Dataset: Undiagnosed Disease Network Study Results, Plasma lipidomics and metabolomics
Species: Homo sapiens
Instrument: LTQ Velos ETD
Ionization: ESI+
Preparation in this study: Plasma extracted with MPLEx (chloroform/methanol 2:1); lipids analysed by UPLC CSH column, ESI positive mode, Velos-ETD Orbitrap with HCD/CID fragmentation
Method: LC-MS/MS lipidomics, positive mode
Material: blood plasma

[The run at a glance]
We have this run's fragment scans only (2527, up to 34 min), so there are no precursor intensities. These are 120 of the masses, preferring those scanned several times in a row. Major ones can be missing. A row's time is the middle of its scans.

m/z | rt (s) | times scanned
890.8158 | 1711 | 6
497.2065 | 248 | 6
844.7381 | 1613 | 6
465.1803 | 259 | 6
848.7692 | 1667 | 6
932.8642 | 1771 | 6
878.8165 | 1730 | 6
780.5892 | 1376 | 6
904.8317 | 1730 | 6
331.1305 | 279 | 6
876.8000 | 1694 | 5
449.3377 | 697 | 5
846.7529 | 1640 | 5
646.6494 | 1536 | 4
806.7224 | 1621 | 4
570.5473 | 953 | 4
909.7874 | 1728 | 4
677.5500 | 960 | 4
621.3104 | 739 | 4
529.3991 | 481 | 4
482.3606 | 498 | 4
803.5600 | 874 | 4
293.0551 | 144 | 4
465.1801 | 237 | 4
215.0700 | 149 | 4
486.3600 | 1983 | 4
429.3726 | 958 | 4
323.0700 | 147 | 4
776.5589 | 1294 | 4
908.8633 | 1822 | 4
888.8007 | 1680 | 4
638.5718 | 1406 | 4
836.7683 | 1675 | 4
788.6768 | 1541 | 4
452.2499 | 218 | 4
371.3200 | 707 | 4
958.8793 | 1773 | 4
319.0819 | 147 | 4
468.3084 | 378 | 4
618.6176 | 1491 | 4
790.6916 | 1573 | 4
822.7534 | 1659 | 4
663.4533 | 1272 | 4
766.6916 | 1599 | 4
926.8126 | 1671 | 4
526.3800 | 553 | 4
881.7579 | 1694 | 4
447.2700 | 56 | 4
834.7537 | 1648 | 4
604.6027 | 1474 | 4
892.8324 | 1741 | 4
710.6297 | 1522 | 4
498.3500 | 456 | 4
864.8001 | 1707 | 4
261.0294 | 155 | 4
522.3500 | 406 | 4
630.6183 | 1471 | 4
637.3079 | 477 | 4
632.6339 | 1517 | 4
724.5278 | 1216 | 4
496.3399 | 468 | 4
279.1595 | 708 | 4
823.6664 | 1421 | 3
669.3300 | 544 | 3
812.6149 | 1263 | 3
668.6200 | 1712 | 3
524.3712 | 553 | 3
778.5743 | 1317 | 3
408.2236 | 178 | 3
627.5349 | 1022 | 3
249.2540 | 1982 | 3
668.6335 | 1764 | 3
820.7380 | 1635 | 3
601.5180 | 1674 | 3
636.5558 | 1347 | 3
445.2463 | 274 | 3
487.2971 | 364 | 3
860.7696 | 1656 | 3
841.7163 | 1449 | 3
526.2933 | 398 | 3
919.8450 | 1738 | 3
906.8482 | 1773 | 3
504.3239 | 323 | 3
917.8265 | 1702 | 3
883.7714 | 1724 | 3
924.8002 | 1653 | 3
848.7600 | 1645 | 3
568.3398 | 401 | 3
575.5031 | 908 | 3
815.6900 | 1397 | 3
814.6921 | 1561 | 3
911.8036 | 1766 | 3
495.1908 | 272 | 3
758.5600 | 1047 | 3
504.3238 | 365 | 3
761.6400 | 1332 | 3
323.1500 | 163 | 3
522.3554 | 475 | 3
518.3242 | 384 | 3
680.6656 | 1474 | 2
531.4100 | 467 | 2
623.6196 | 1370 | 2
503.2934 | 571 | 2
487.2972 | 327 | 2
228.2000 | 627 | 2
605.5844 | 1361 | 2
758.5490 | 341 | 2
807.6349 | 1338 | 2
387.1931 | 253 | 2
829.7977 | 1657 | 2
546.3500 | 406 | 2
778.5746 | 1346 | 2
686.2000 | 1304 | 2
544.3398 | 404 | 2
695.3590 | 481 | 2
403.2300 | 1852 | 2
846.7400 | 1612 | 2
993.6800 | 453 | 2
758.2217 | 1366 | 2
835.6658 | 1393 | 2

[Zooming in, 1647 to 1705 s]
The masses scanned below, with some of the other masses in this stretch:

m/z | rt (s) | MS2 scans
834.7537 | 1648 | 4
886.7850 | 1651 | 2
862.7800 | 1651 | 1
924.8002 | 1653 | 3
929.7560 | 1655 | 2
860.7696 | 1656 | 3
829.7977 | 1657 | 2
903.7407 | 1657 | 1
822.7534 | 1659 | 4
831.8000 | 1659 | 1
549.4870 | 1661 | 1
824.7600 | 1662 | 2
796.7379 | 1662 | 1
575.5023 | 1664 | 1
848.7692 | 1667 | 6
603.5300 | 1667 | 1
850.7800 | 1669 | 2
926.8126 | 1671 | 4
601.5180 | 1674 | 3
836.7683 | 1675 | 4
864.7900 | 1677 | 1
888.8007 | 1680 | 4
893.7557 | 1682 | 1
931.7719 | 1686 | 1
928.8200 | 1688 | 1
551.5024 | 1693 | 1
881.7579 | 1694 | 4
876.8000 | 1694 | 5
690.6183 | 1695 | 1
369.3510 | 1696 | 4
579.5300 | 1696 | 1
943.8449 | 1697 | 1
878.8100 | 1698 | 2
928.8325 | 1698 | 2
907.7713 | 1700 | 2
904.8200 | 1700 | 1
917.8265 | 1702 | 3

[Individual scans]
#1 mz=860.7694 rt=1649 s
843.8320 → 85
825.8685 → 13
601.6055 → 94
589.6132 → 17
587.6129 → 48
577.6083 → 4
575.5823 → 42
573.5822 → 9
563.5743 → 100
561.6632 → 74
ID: Fragment formulas: 587.6129 C41H79O+, 563.5743 C38H75O2+. Ion formula probably C54H102NO6+.

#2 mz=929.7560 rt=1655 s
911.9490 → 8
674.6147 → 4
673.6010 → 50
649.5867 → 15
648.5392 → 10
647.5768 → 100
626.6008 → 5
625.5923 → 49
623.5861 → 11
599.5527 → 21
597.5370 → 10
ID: C59H102NaO6+; most likely C59H102O6 as [M+Na]+. No structure assigned. This scan alone may not settle the call. Confidence 0.90.

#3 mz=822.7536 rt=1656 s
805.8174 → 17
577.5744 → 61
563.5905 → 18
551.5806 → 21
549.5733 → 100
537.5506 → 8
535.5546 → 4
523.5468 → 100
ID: The ion is C51H100NO6+. This scan alone may not settle the call.

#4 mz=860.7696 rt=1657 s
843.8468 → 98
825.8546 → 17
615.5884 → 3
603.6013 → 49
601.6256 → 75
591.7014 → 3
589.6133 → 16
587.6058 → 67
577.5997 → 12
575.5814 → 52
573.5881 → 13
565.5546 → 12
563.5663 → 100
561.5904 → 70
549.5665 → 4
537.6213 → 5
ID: Ion formula probably C54H102NO6+.

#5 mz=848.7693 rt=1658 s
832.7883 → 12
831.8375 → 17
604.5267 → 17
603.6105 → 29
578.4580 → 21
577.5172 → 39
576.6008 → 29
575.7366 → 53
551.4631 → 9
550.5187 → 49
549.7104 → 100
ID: Fragment formulas: 577.5172 C37H69O4+, 550.5187 C35H68NO3+. The ion is C53H102NO6+.

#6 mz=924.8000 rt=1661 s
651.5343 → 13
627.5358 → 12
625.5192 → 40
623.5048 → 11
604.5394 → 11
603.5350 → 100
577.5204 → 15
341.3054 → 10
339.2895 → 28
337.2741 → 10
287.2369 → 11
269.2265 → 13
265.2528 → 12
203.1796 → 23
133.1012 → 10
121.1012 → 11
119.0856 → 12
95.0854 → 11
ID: Appears at about the same time as scan 2, and together they fit one molecule, C59H102O6, as [M+Na]+ there and [M+NH4]+ here. triacylglycerol; TG 56:6; C59H102O6; [M+NH4]+. Sum composition; the individual chains are not resolved.

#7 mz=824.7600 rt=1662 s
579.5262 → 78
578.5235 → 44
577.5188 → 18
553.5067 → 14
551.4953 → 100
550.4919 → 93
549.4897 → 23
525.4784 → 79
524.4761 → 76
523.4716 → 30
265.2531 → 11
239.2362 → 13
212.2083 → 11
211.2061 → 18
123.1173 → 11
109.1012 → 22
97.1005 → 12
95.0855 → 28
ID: Ion formula probably C51H100NO6+. What was isolated is the M+2 isotope of that ion.

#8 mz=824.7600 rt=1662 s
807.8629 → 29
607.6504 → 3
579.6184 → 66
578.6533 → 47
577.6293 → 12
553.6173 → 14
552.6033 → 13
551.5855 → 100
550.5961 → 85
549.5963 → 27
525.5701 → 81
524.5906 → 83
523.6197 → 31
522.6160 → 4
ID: Ion formula probably C51H100NO6+. What was isolated is the M+2 isotope of that ion.

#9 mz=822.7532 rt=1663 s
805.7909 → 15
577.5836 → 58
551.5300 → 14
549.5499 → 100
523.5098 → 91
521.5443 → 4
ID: Ion formula probably C51H100NO6+. Confidence 0.78. Likely class: Glycerolipids. This scan alone may not settle the call.

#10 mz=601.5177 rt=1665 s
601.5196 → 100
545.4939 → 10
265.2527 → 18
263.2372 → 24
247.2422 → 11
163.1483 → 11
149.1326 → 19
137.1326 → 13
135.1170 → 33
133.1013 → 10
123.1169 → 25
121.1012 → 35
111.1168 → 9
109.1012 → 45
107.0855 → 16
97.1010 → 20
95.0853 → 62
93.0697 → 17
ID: Fragments: 121.1012 C9H13+, 109.1012 C8H13+, 95.0853 C7H11+. C39H69O4+; most likely C39H70O5 as [M+H-H2O]+. No structure assigned. Confidence 0.85.

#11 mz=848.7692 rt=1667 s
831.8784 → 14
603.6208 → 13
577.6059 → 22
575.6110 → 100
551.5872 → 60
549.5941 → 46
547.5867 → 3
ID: The ion is C53H102NO6+. This scan alone may not settle the call.

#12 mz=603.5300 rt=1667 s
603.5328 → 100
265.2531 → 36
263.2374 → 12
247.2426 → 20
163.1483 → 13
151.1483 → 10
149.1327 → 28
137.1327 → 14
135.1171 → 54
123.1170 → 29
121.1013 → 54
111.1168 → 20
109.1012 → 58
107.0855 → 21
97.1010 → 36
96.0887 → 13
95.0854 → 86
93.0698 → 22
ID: Candidate ion formulas, none certain: C34H71N2O6+, score 0.71. Low-mass fragments fit 135.1171 C10H15+, 121.1013 C9H13+, 109.1012 C8H13+, 97.1010 C7H13+, 95.0854 C7H11+.

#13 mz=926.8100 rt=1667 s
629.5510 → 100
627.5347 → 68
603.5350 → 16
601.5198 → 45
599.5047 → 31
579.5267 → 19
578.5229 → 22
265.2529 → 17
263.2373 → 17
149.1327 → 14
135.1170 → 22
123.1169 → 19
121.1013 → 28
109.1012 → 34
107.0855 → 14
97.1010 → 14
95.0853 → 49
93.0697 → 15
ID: Ion formula probably C59H106NO6+.

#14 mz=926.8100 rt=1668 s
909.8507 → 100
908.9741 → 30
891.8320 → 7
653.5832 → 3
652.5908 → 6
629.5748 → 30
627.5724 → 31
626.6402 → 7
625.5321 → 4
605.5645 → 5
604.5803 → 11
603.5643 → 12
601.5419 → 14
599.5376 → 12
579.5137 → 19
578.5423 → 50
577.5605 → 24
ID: The ion is C59H106NO6+. Confidence 0.95. Likely class: Glycerolipids. What was isolated is the M+2 isotope of that ion.

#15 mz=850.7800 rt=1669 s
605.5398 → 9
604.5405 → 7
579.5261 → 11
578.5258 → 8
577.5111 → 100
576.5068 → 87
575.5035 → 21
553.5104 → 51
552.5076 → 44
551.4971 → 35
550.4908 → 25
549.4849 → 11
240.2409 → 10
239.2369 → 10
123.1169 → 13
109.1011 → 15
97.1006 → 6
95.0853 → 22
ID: Ion formula probably C53H102NO6+. What was isolated is the M+2 isotope of that ion.

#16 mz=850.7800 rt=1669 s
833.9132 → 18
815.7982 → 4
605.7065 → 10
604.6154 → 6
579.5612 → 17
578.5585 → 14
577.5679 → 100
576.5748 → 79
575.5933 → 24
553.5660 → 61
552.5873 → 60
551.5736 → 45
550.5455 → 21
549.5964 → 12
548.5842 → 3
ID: Ion formula probably C53H102NO6+. What was isolated is the M+2 isotope of that ion.

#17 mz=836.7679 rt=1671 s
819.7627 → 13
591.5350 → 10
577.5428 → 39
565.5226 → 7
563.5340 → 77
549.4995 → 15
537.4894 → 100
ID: The ion is C52H102NO6+. Confidence 0.97. Likely class: Glycerolipids. This scan alone may not settle the call.

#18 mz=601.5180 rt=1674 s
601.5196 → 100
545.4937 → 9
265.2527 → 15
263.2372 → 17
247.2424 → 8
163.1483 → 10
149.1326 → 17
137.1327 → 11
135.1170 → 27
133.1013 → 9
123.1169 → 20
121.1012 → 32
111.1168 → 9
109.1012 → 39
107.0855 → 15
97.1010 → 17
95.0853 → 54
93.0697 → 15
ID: Ion formula probably C39H69O4+. Confidence 0.85.

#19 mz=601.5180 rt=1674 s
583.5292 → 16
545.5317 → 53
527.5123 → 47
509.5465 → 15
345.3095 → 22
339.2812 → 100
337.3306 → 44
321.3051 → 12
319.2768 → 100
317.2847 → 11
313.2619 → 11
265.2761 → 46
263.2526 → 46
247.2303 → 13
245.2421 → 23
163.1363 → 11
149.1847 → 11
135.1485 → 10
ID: Ion formula probably C39H69O4+.

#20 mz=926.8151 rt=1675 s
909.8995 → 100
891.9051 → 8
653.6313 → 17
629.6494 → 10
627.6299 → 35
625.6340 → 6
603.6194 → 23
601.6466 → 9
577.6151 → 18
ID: The ion is C59H108NO6+. This scan alone may not settle the call.

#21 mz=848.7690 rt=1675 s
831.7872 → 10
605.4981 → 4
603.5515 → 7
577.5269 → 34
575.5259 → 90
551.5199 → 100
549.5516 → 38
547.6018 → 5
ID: The ion is C53H102NO6+. This scan alone may not settle the call.

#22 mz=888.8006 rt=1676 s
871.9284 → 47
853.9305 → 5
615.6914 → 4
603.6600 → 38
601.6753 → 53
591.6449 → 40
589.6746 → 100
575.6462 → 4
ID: Ion formula probably C56H106NO6+.

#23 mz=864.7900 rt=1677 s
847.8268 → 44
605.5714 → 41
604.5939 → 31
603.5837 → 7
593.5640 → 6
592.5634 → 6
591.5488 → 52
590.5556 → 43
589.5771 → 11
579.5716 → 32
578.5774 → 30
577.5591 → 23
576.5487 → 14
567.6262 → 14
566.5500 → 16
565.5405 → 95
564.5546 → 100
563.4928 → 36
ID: Ion formula probably C54H104NO6+. What was isolated is the M+2 isotope of that ion.

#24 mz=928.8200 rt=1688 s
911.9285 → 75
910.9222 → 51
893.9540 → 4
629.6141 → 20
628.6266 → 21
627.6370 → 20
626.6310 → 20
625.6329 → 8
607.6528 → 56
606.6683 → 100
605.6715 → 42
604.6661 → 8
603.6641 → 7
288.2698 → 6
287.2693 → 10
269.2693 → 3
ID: Ion formula probably C59H108NO6+. What was isolated is the M+2 isotope of that ion.

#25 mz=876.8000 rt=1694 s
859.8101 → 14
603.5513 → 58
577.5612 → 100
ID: Ion formula probably C55H106NO6+. This scan alone may not settle the call.

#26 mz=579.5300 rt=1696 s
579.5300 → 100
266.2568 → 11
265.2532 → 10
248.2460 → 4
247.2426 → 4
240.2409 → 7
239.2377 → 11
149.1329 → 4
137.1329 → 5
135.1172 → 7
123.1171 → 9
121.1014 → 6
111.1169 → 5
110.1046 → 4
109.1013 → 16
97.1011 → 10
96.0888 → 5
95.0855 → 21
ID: Low-mass fragments fit 135.1172 C10H15+, 123.1171 C9H15+, 109.1013 C8H13+, 97.1011 C7H13+, 95.0855 C7H11+.

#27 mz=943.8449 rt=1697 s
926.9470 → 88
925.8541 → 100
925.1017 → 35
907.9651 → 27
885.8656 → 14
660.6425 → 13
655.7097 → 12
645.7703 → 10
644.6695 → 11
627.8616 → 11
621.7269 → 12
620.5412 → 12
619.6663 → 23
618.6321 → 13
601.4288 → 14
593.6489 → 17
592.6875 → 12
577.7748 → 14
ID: Ion formula probably C59H111N2O6+. This ion alone may not settle the call.

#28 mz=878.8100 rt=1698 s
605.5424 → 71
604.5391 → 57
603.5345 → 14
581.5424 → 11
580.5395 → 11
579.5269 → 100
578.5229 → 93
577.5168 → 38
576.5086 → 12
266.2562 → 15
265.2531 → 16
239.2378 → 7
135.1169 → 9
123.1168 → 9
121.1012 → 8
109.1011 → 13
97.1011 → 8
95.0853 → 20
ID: Ion formula probably C55H106NO6+. What was isolated is the M+2 isotope of that ion.

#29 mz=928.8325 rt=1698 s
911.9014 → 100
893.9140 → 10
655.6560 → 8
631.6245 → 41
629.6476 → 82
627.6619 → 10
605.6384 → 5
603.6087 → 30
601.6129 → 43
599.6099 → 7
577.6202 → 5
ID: Ion formula probably C59H110NO6+.

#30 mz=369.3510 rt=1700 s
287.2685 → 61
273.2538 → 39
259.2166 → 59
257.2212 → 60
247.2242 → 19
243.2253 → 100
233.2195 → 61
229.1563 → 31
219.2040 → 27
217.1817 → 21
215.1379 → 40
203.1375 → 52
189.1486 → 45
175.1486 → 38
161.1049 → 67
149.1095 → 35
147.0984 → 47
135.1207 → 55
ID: The ion is C27H45+. This scan alone may not settle the call. Some main peaks are unassigned, so the spectrum may be mixed.

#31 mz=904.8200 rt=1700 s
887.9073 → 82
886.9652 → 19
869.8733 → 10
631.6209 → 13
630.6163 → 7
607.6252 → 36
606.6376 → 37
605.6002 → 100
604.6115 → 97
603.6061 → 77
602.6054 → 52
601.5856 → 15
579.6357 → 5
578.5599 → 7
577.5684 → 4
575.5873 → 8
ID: Ion formula probably C57H108NO6+. What was isolated is the M+2 isotope of that ion.

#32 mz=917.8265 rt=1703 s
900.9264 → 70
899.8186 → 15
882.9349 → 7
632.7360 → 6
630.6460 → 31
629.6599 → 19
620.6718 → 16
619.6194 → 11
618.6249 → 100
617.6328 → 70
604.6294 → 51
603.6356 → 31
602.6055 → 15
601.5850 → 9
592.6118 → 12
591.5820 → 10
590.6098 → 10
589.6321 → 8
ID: Ion formula probably C57H109N2O6+. This ion alone may not settle the call.

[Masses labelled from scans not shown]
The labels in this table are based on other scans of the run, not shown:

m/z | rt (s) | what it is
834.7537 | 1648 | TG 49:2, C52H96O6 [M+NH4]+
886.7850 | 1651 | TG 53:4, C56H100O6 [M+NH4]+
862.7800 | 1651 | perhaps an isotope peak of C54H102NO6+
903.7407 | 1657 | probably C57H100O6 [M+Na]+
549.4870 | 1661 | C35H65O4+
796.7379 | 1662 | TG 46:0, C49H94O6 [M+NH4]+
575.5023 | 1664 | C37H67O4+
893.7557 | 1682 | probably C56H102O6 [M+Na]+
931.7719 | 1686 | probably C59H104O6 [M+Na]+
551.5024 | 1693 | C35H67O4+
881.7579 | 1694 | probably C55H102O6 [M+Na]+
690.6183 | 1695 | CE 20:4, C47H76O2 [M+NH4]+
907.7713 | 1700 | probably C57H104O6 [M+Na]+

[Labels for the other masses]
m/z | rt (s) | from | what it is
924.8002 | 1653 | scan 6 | TG 56:6, C59H102O6 [M+NH4]+
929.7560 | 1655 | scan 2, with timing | probably [M+Na]+ of the molecule that gives 924.8002 (TG 56:6)
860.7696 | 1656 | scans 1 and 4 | tentatively C54H102NO6+
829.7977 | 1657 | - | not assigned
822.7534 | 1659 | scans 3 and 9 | probably C51H100NO6+
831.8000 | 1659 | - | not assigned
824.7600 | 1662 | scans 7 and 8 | perhaps an isotope peak of C51H100NO6+
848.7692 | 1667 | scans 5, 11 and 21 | probably C53H102NO6+
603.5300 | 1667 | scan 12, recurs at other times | not assigned (perhaps background, or a peak's tail)
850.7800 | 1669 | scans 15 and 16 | perhaps an isotope peak of C53H102NO6+
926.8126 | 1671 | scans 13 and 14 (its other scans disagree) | perhaps an isotope peak of C59H106NO6+
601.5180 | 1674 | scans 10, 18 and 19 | probably C39H70O5 [M+H-H2O]+
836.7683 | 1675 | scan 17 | probably C52H102NO6+
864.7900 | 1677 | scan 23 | perhaps an isotope peak of C54H104NO6+
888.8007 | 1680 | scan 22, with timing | probably [M+NH4]+ of the molecule that gives 893.7557 (C56H102O6)
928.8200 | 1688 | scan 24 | perhaps an isotope peak of C59H108NO6+
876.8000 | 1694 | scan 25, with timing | probably [M+NH4]+ of the molecule that gives 881.7579 (C55H102O6)
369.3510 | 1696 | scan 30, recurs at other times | probably C27H45+ (the spectrum may be mixed) (perhaps background, or a peak's tail)
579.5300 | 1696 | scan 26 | not assigned
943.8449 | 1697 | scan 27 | tentatively C59H111N2O6+
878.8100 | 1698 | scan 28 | perhaps an isotope peak of C55H106NO6+
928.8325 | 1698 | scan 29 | tentatively C59H110NO6+
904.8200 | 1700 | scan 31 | perhaps an isotope peak of C57H108NO6+
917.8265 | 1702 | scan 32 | tentatively C57H109N2O6+

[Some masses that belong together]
- At 1653 s, 2 masses probably come from one molecule, TG 56:6 (C59H102O6): 924.8002 [M+NH4]+ and 929.7560 [M+Na]+.
- At 1682 s, 2 masses probably come from one molecule, C56H102O6: 893.7557 [M+Na]+ and 888.8007 [M+NH4]+.
- At 1694 s, 2 masses probably come from one molecule, C55H102O6: 881.7579 [M+Na]+ and 876.8000 [M+NH4]+.